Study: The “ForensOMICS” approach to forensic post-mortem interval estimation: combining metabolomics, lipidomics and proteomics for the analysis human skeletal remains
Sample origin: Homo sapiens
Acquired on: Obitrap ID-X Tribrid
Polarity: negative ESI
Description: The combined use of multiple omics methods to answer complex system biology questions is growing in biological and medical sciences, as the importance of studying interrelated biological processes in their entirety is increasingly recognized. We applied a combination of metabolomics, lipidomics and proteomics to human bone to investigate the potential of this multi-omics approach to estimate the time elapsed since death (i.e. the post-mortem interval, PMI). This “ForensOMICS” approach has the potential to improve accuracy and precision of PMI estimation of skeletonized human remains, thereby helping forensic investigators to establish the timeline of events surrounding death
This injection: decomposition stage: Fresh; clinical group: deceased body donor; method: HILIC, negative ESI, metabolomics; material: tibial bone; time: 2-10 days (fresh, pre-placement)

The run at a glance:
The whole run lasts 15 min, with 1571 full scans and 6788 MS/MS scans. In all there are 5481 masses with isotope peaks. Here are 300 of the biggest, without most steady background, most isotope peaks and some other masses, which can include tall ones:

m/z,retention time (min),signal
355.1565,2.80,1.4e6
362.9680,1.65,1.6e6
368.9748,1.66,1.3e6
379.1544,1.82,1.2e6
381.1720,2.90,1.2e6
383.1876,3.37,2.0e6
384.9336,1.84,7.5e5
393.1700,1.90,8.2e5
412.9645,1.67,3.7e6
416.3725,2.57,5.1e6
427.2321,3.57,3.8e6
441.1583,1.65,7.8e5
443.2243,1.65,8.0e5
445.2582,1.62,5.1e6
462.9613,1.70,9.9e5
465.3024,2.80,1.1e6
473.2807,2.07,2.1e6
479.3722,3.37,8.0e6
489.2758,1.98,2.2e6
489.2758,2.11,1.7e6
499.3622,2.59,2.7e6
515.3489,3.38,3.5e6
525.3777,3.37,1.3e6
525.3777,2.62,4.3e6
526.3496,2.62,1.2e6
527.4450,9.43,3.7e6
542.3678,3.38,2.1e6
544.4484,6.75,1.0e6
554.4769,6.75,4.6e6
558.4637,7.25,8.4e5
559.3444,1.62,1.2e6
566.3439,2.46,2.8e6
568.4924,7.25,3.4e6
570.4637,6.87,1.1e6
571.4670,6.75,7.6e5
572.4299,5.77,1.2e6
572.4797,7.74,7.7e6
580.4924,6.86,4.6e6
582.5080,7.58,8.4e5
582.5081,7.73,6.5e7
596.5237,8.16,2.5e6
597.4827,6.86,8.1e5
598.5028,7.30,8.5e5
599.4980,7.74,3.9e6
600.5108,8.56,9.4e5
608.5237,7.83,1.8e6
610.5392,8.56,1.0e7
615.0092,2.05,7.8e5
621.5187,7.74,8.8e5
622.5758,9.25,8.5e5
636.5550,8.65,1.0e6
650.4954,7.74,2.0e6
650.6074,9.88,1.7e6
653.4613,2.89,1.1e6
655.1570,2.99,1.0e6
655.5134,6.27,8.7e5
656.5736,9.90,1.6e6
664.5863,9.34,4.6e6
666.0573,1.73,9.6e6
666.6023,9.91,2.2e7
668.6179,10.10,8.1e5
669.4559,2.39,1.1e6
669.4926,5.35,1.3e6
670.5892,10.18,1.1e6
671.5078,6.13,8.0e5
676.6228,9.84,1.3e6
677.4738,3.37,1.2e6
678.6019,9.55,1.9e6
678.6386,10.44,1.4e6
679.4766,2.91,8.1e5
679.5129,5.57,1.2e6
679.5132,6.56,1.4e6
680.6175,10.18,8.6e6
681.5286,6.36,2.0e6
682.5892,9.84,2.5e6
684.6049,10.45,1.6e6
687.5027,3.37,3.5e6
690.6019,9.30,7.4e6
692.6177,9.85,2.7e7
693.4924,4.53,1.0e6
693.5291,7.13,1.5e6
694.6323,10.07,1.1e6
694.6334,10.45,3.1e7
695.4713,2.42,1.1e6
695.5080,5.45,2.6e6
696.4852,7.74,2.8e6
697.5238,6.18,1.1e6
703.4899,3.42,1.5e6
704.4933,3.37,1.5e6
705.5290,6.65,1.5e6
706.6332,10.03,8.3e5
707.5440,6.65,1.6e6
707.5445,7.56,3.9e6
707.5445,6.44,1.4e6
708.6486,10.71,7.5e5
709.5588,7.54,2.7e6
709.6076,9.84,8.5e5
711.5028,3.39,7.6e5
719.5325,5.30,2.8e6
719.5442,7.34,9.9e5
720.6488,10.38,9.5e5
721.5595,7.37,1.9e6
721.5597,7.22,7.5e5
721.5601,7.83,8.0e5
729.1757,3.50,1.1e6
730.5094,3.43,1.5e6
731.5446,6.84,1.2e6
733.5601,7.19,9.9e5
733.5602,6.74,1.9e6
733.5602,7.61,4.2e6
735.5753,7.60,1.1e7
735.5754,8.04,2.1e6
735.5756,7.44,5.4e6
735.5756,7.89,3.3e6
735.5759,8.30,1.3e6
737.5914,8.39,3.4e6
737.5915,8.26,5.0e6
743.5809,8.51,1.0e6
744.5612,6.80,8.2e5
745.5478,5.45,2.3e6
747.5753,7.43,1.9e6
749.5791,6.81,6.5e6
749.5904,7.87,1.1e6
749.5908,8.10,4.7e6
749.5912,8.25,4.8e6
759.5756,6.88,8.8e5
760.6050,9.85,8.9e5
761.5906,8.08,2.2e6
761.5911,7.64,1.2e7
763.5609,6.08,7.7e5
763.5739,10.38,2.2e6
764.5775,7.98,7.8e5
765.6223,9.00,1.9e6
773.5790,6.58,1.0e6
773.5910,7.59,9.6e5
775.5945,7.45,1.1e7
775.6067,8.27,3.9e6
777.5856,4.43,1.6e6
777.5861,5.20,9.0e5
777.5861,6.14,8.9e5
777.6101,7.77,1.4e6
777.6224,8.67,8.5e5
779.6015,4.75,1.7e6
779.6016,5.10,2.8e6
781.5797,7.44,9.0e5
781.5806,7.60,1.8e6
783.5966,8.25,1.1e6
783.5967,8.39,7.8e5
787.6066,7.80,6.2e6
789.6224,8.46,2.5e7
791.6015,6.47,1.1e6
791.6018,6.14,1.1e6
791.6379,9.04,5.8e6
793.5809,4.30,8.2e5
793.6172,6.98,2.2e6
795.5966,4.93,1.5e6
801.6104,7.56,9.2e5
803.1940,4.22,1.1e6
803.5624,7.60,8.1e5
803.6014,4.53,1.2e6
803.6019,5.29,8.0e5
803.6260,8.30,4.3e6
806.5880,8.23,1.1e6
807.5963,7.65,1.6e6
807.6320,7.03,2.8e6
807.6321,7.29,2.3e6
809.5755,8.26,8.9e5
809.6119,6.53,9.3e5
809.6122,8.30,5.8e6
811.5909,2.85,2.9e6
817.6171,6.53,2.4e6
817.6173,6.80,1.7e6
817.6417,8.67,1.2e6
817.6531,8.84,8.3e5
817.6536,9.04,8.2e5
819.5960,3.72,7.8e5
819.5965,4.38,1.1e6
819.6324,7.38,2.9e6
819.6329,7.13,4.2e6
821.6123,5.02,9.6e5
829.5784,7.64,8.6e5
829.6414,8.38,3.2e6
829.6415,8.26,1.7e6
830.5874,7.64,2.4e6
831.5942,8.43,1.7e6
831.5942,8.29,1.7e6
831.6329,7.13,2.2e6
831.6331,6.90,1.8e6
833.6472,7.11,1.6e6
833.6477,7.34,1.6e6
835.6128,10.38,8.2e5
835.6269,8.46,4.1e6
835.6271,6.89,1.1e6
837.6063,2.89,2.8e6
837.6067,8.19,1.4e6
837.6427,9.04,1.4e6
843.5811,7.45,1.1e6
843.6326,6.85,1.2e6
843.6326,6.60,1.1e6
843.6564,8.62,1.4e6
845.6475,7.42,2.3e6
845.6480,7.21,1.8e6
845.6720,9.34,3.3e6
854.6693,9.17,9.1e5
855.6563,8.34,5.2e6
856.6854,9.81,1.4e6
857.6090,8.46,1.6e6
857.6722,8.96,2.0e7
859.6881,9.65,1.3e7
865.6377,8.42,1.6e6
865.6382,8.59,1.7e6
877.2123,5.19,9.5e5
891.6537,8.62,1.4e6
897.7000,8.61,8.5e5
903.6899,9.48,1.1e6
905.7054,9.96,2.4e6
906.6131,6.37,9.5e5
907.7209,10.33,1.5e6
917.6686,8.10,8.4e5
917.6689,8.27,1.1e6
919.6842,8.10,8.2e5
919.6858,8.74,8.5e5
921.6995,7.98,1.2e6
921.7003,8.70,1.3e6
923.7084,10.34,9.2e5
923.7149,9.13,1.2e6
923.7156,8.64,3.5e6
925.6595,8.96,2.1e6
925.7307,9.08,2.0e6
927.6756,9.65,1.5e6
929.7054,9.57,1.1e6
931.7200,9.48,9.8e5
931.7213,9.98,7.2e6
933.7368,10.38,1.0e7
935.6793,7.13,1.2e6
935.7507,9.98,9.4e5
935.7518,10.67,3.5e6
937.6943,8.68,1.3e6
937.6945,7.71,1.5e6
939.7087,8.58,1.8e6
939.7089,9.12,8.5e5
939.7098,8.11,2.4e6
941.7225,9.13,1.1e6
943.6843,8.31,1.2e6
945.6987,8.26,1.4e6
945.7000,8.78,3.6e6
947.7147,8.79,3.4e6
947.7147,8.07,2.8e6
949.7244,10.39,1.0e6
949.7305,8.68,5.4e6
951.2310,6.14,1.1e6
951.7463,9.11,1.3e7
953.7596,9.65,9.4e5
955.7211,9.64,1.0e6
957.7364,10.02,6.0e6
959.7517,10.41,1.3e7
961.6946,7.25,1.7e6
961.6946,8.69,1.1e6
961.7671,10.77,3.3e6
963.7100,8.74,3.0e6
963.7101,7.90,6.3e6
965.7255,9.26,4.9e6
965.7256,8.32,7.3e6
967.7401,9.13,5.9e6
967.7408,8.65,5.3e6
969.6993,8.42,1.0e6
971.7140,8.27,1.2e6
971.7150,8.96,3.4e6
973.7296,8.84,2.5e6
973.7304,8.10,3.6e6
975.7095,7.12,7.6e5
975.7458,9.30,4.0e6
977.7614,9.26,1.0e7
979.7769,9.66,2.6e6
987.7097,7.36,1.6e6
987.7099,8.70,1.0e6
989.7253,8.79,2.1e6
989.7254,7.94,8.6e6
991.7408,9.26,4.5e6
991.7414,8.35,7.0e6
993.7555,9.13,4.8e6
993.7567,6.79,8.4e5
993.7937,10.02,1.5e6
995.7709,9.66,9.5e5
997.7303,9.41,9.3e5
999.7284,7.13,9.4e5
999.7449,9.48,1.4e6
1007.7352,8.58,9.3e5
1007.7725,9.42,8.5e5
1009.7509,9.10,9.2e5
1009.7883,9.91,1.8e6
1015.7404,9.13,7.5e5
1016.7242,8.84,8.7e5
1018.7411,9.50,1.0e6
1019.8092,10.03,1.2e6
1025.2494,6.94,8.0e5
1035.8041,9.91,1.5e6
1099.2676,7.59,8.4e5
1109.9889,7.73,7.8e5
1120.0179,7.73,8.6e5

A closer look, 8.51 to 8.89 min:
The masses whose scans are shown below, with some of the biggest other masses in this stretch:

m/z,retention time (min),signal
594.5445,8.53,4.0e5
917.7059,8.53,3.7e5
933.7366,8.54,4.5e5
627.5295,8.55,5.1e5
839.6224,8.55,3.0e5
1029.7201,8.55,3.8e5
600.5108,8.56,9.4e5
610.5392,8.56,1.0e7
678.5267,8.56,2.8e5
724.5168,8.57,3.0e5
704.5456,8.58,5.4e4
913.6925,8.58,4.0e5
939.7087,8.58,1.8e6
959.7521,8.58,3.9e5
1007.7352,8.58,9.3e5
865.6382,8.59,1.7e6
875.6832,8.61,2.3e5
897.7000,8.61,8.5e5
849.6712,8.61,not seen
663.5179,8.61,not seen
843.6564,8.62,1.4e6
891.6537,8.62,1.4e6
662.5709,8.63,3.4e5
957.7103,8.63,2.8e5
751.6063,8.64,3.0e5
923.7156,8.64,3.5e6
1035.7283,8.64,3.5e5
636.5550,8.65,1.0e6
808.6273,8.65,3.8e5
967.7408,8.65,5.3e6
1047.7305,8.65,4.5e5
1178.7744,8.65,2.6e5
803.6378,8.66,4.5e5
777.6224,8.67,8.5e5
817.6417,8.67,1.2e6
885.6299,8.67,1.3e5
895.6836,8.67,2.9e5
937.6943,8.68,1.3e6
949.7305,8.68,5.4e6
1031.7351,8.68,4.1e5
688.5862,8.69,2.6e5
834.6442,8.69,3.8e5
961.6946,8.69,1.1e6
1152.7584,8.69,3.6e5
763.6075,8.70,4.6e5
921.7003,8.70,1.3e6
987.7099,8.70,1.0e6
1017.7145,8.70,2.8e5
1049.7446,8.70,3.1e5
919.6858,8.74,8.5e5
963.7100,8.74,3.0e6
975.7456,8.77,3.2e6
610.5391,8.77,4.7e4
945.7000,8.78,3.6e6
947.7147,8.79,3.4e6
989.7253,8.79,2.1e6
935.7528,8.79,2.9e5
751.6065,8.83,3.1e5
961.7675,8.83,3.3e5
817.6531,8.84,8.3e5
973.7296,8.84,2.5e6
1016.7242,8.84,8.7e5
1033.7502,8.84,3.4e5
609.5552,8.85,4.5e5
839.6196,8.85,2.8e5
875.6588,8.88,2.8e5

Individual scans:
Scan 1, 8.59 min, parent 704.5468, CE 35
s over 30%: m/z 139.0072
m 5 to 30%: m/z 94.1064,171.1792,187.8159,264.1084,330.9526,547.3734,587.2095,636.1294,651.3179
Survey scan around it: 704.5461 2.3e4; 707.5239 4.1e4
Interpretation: Ion formula probably C40H75NNaO7-. This ion alone may not settle the call. Some main peaks are unassigned, so the spectrum may be mixed.

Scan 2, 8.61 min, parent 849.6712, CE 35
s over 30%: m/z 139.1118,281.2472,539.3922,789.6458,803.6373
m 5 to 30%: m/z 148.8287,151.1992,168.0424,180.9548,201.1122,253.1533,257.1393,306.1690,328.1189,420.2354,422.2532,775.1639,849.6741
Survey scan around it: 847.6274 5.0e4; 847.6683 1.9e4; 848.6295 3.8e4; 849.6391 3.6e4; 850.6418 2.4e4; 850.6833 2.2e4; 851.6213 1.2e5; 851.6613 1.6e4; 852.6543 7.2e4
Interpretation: A weak lead: SM 40:0;O3, C45H93N2O7P, [M+HCOO]-. A better scan would help confirm this. Confidence 0.64.
Fragment ions: 139.1118 C9H15O-; 168.0424 C4H11NO4P-; 180.9548 C3H2O7P-; 201.1122 C10H17O4-; 253.1533 C13H21N2O3-; 281.2472 C18H33O2-; 306.1690 C17H24NO4-; 422.2532 C23H36NO6-; 789.6458 C44H90N2O7P- (C2H4O2 lost); 849.6741 C46H94N2O9P- precursor

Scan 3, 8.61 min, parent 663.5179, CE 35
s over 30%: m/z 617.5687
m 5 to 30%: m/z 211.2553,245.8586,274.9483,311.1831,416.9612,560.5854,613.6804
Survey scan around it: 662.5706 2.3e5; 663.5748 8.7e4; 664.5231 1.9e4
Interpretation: Reads as inorganic or metal-containing ion. Confidence 0.65.

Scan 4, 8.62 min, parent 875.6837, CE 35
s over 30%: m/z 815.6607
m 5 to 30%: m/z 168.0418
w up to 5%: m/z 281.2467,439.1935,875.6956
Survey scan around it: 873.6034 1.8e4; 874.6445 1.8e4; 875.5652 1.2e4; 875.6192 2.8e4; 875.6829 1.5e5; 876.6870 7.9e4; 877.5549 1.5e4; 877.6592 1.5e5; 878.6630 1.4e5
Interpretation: Probably SM 42:1;O3, C47H95N2O7P, as [M+HCOO]-. Confidence 0.84.
Fragment ions: 168.0418 C4H11NO4P-; 815.6607 C46H92N2O7P- (C2H4O2 lost)

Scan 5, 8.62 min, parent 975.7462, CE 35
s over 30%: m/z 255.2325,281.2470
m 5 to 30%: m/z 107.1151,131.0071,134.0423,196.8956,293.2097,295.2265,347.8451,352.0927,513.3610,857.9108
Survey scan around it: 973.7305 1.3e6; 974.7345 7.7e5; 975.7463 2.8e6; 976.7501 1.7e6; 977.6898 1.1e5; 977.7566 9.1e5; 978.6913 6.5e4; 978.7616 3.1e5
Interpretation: Ion formula probably C65H99O6-. A better scan would help confirm this. Confidence 0.73.
Fragment ions: 255.2325 C16H31O2-; 281.2470 C18H33O2-; 293.2097 C18H29O3-; 295.2265 C18H31O3-; 513.3610 C32H49O5-

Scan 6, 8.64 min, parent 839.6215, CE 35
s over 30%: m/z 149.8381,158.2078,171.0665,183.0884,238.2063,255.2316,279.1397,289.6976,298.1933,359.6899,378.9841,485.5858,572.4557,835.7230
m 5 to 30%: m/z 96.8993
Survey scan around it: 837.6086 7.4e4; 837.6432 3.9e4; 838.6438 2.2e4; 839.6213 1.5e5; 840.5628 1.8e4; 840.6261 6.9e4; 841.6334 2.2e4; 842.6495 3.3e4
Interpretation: Ion formula probably C45H89N2NaO8P-. This ion alone may not settle the call. Confidence 0.85.
Fragment ions: 255.2316 C16H31O2-; 279.1397 C19H19O2-

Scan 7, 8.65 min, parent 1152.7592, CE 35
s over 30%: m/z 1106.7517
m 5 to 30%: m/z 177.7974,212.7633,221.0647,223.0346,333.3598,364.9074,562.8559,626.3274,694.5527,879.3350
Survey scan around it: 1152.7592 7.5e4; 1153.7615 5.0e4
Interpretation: Composition C59H110NO20-; not identified further. Confidence 0.96. Likely class: Sphingolipids. A better scan would help confirm this.
Fragment ions: 221.0647 C8H13O7-; 1106.7517 C58H108NO18- (CH2O2 lost)

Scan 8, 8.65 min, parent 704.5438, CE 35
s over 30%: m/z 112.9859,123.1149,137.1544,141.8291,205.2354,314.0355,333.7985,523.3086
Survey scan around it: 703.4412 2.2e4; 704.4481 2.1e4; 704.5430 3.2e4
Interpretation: Composition C40H75NNaO7-; not identified further. This ion alone may not settle the call. Some main peaks are unassigned, so the spectrum may be mixed.

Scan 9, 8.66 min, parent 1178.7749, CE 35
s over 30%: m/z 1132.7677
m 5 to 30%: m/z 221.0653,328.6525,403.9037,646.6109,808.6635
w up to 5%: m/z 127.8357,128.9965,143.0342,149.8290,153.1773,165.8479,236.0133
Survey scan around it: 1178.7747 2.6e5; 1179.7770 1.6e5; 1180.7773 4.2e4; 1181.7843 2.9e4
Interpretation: Ion formula probably C61H112NO20-. A better scan would help confirm this. Confidence 0.85.
Fragment ions: 143.0342 C6H7O4-; 221.0653 C8H13O7-; 808.6635 C48H90NO8-; 1132.7677 C60H110NO18- (CH2O2 lost)

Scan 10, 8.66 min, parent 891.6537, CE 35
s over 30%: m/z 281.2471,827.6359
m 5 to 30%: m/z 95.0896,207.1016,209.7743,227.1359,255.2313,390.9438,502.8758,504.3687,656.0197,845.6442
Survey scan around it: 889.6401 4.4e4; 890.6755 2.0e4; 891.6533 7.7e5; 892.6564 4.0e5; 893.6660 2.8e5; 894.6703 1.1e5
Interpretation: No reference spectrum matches. No formula scored well. Mass differences fit CH2O2 to 845.6442, CH2O2 + H2O to 827.6359.

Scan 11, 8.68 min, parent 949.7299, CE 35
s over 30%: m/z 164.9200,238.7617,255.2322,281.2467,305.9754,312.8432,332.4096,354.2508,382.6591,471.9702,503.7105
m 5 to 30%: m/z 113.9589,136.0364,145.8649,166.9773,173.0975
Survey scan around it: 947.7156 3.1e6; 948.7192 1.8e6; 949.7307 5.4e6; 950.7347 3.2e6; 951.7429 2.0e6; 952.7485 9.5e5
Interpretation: Ion formula probably C63H97O6-. A better scan would help confirm this. Some main peaks are unassigned, so the spectrum may be mixed.

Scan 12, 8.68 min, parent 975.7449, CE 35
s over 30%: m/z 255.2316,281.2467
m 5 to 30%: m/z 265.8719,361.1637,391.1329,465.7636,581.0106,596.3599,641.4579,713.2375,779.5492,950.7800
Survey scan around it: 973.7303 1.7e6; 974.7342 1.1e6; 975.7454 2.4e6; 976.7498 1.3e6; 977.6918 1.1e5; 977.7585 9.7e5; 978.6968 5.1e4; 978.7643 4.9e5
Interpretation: Ion formula probably C65H99O6-. A better scan would help confirm this. Confidence 0.73.
Fragment ions: 255.2316 C16H31O2-; 281.2467 C18H33O2-; 361.1637 C20H25O6-; 391.1329 C27H19O3-; 641.4579 C43H61O4-

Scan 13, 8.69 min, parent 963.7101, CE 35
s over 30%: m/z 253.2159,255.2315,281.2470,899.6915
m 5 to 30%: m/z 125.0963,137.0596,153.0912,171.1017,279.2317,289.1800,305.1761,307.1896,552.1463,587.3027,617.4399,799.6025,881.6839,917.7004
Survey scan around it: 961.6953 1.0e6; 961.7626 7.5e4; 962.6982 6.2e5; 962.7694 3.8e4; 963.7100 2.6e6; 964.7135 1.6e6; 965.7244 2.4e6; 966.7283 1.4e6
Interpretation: Ion formula probably C56H99O12-. Confidence 0.58.
Fragment ions: 125.0963 C8H13O-; 137.0596 C8H9O2-; 153.0912 C9H13O2-; 171.1017 C9H15O3-; 253.2159 C16H29O2-; 255.2315 C16H31O2-; 279.2317 C18H31O2-; 281.2470 C18H33O2-; 289.1800 C18H25O3-; 305.1761 C18H25O4-; 307.1896 C18H27O4-; 587.3027 C29H47O12-; 617.4399 C37H61O7-; 799.6025 C49H83O8- (C7H16O4 lost); 881.6839 C55H93O8-; 899.6915 C55H95O9- (CH2O2 + H2O lost); 917.7004 C55H97O10- (CH2O2 lost)

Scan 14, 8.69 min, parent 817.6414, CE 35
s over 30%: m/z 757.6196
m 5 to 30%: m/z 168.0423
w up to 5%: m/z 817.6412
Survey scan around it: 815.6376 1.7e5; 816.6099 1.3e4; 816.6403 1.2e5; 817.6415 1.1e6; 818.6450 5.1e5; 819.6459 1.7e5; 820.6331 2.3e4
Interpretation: [M+HCOO]- of SM 39:1;O2, C44H89N2O6P. Confidence 0.99.
Fragment ions: 168.0423 C4H11NO4P-; 757.6196 C43H86N2O6P- (C2H4O2 lost); 817.6412 C45H90N2O8P- precursor

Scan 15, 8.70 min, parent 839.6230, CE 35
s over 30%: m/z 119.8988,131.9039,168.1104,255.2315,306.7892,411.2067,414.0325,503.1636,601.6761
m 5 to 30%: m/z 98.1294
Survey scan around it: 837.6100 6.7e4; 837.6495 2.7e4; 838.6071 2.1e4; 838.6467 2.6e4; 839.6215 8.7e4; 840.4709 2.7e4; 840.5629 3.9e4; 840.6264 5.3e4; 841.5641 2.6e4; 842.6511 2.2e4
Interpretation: Ion formula probably C45H89N2NaO8P-. This ion alone may not settle the call.

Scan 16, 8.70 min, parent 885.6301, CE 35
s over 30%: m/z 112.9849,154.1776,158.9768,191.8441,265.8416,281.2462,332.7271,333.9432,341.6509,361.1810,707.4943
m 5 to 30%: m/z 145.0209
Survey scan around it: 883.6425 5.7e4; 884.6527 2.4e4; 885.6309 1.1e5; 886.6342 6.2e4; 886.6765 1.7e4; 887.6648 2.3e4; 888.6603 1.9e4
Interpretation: Appears at about the same time as scan 14, and together they fit one molecule, C44H89N2O6P, as [M+HCOO]- there and [M+HCOO+HCOONa]- here. The ion is then C46H91N2NaO10P-.

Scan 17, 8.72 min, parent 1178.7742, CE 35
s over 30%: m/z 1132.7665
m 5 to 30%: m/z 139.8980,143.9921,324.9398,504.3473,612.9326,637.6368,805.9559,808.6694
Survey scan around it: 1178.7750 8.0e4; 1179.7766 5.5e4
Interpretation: Ion formula probably C58H104N11O14-. Confidence 0.52.
Fragment ions: 1132.7665 C57H102N11O12- (CH2O2 lost)

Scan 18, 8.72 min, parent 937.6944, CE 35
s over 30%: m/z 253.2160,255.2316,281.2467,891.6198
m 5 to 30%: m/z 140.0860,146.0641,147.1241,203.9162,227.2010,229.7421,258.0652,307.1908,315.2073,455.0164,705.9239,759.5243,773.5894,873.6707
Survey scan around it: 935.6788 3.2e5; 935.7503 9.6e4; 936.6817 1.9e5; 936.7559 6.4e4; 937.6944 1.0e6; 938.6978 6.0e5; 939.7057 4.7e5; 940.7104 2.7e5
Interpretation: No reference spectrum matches. No formula scored well. Mass differences fit CH2O2 + H2O to 873.6707.

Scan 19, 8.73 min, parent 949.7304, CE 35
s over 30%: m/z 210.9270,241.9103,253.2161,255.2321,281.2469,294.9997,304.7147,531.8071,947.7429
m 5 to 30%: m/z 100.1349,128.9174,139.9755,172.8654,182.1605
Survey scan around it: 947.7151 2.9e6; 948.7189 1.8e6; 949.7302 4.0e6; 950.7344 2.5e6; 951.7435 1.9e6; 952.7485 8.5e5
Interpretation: Ion formula probably C63H97O6-. A better scan would help confirm this. Some main peaks are unassigned, so the spectrum may be mixed.

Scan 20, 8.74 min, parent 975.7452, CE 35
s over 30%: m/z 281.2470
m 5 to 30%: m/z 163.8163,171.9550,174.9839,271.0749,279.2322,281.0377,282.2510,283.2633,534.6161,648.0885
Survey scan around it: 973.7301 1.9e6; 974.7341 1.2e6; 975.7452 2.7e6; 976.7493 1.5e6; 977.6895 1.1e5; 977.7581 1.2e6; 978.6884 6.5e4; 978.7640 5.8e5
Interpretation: Ion formula probably C65H99O6-. Confidence 0.67.
Fragment ions: 271.0749 C19H11O2-; 279.2322 C18H31O2-; 281.2470 C18H33O2-; 283.2633 C18H35O2-

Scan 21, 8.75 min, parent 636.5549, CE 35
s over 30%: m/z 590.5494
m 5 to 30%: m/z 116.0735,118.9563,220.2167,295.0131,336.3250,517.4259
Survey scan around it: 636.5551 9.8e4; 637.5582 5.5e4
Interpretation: Ion formula probably C39H74NO5-. Confidence 0.75.
Fragment ions: 336.3250 C22H42NO-; 590.5494 C38H72NO3- (CH2O2 lost)

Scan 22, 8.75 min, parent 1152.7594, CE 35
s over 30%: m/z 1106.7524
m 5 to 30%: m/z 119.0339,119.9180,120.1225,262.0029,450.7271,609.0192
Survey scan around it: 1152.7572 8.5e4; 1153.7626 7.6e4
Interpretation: Ion formula probably C59H110NO20-. Confidence 0.55.
Fragment ions: 119.0339 C4H7O4-; 1106.7524 C58H108NO18- (CH2O2 lost)

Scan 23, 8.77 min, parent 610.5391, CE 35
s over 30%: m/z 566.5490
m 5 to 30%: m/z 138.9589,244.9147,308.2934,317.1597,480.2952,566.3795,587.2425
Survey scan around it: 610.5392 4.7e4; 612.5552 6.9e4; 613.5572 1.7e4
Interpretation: Composition C37H72NO5-; not identified further. Confidence 0.93. Likely class: Sphingolipids. A better scan would help confirm this.
Fragment ions: 308.2934 C20H38NO-; 566.5490 C36H72NO3- (CO2 lost)

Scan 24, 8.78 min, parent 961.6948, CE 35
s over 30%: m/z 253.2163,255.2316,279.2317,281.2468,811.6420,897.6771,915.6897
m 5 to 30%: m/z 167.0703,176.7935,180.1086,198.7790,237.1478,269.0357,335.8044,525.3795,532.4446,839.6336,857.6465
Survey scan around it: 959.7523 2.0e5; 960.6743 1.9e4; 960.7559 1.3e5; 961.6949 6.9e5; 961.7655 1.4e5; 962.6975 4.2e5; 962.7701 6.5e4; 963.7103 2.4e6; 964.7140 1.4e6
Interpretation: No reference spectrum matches. No formula scored well. Mass differences fit CH2O2 to 915.6897, CH2O2 + H2O to 897.6771.

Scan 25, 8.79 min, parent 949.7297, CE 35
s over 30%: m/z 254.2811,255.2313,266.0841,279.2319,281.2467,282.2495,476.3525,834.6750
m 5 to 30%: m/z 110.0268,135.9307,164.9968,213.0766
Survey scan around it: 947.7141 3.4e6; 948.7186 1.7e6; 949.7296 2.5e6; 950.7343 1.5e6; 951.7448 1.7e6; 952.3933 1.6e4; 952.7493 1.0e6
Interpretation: Ion formula probably C63H97O6-.
Fragment ions: 213.0766 C10H13O5-; 255.2313 C16H31O2-; 279.2319 C18H31O2-; 281.2467 C18H33O2-

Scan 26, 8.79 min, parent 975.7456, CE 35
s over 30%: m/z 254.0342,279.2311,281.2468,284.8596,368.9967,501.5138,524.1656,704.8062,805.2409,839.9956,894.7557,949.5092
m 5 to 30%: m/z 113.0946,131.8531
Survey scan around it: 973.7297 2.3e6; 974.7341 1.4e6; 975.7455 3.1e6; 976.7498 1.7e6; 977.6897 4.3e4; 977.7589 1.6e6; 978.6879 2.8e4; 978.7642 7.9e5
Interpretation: Ion formula probably C65H99O6-. A better scan would help confirm this. Some main peaks are unassigned, so the spectrum may be mixed.

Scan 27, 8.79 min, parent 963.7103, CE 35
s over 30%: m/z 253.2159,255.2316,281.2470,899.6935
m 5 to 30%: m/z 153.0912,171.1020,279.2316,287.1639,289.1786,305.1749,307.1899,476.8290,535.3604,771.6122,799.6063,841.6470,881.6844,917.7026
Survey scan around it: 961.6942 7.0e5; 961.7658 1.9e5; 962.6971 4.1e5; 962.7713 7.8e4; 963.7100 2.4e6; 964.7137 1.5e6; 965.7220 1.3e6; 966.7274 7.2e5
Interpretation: Ion formula probably C56H99O12-. Confidence 0.58.
Fragment ions: 153.0912 C9H13O2-; 171.1020 C9H15O3-; 253.2159 C16H29O2-; 255.2316 C16H31O2-; 279.2316 C18H31O2-; 281.2470 C18H33O2-; 287.1639 C18H23O3-; 289.1786 C18H25O3-; 305.1749 C18H25O4-; 307.1899 C18H27O4-; 535.3604 C31H51O7-; 771.6122 C48H83O7- (C8H16O5 lost); 799.6063 C49H83O8- (C7H16O4 lost); 841.6470 C52H89O8- (C4H10O4 lost); 881.6844 C55H93O8-; 899.6935 C55H95O9- (CH2O2 + H2O lost); 917.7026 C55H97O10- (CH2O2 lost)

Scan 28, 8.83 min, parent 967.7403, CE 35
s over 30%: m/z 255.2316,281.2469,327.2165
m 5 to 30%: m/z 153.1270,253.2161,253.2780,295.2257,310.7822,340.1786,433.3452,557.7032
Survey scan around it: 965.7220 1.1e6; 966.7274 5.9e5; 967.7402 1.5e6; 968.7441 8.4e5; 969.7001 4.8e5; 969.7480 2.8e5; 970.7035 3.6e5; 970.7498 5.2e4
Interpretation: [M-H]- of C56H104O12; a weak lead is CCCCCCCCCCCCCCCC(=O)OCC(COC1OC(C(=O)O)C(O)C(O)C1OC(=O)CCCCCCCCCCCCCC)OC(=O)CCCCCCCCCCCCCCC or something close to it. Confidence 0.56.
Possible structures for C56H104O12 [M-H]- (probability): 0.16 CCCCCCCCCCCCCCCC(=O)OCC(COC1OC(C(=O)O)C(O)C(O)C1OC(=O)CCCCCCCCCCCCCC)OC(=O)CCCCCCCCCCCCCCC; 0.84 other
Fragment ions: 153.1270 C10H17O-; 253.2161 C16H29O2-; 255.2316 C16H31O2-; 281.2469 C18H33O2-; 295.2257 C18H31O3-; 327.2165 C18H31O5-; 433.3452 C31H45O-

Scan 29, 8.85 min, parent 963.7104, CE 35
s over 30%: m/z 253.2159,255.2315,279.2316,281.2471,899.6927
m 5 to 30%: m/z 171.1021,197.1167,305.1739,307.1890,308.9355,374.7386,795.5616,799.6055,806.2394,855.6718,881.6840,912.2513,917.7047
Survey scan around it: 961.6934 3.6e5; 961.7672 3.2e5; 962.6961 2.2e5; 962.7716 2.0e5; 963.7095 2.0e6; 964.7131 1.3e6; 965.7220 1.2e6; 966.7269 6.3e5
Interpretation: Ion formula probably C56H99O12-. Confidence 0.58.
Fragment ions: 171.1021 C9H15O3-; 197.1167 C11H17O3-; 253.2159 C16H29O2-; 255.2315 C16H31O2-; 279.2316 C18H31O2-; 281.2471 C18H33O2-; 305.1739 C18H25O4-; 307.1890 C18H27O4-; 795.5616 C45H79O11- (C11H20O lost); 799.6055 C49H83O8- (C7H16O4 lost); 855.6718 C53H91O8- (C3H8O4 lost); 881.6840 C55H93O8-; 899.6927 C55H95O9- (CH2O2 + H2O lost); 917.7047 C55H97O10- (CH2O2 lost)

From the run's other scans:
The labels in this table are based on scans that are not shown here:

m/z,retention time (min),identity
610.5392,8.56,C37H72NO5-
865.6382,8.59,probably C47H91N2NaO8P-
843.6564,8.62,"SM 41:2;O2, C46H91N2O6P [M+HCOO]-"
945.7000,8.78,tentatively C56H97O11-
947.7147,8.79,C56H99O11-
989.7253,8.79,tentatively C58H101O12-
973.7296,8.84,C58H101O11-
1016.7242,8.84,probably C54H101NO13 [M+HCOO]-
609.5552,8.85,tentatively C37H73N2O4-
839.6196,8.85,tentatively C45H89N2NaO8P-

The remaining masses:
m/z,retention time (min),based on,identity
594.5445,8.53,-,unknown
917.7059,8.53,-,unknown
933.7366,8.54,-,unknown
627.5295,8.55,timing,probably [M+NO3]- of the molecule that gives 610.5392 (C36H71NO3)
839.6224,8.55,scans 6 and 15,tentatively C45H89N2NaO8P-
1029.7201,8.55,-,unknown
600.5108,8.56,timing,probably [M+Cl]- of the molecule that gives 610.5392 (C36H71NO3)
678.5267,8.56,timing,probably [M+HCOO+HCOONa]- of the molecule that gives 610.5392 (C36H71NO3)
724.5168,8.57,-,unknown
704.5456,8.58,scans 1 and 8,tentatively C40H75NNaO7- (the spectrum may be mixed)
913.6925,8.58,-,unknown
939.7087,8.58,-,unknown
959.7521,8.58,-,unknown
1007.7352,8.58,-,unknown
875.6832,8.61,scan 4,"likely SM 42:1;O3, C47H95N2O7P [M+HCOO]-"
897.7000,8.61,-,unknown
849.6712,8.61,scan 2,"tentatively SM 40:0;O3, C45H93N2O7P [M+HCOO]- (not in the survey scan, so doubtful)"
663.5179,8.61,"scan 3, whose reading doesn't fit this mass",unknown
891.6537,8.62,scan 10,unknown
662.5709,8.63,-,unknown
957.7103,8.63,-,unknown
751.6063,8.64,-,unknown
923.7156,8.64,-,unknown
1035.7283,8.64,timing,probably [M-H+HCOONa]- of the molecule that gives 967.7408 (C56H104O12)
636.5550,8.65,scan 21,tentatively C39H74NO5-
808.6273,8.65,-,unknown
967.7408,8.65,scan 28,"tentatively CCCCCCCCCCCCCCCC(=O)OCC(COC1OC(C(=O)O)C(O)C(O)C1OC(=O)CCCCCCCCCCCCCC)OC(=O)CCCCCCCCCCCCCCC or an isomer, C56H104O12 [M-H]-"
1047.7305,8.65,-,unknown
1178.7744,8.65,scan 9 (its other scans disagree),tentatively C61H112NO20-
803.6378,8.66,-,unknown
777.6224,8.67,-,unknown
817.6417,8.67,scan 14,"SM 39:1;O2, C44H89N2O6P [M+HCOO]-"
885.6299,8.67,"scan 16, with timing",probably [M+HCOO+HCOONa]- of the molecule that gives 817.6417 (SM 39:1;O2)
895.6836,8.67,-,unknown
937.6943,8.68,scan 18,unknown
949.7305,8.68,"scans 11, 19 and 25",tentatively C63H97O6- (the spectrum may be mixed)
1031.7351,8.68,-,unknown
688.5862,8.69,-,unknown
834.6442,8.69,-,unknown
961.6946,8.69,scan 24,unknown
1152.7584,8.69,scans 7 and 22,probably C59H110NO20-
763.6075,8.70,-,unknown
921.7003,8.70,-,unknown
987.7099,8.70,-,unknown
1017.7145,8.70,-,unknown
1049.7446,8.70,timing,probably [M-H+CH3COONa]- of the molecule that gives 967.7408 (C56H104O12)
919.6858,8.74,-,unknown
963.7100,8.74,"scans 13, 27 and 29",tentatively C56H99O12-
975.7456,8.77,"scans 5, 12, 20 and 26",tentatively C65H99O6-
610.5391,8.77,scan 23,probably C37H72NO5-
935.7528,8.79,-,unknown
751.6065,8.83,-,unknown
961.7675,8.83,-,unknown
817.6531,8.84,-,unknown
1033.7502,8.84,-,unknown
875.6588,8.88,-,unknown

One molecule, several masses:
- At 8.56 min, 4 masses probably come from one molecule, C36H71NO3: 610.5392 [M+HCOO]-, 600.5108 [M+Cl]-, 627.5295 [M+NO3]- and 678.5267 [M+HCOO+HCOONa]-.
- At 8.65 min, 3 masses probably come from one molecule, tentatively CCCCCCCCCCCCCCCC(=O)OCC(COC1OC(C(=O)O)C(O)C(O)C1OC(=O)CCCCCCCCCCCCCC)OC(=O)CCCCCCCCCCCCCCC or an isomer (C56H104O12): 967.7408 [M-H]-, 1035.7283 [M-H+HCOONa]- and 1049.7446 [M-H+CH3COONa]-.
- At 8.67 min, 2 masses probably come from one molecule, SM 39:1;O2 (C44H89N2O6P): 817.6417 [M+HCOO]- and 885.6299 [M+HCOO+HCOONa]-.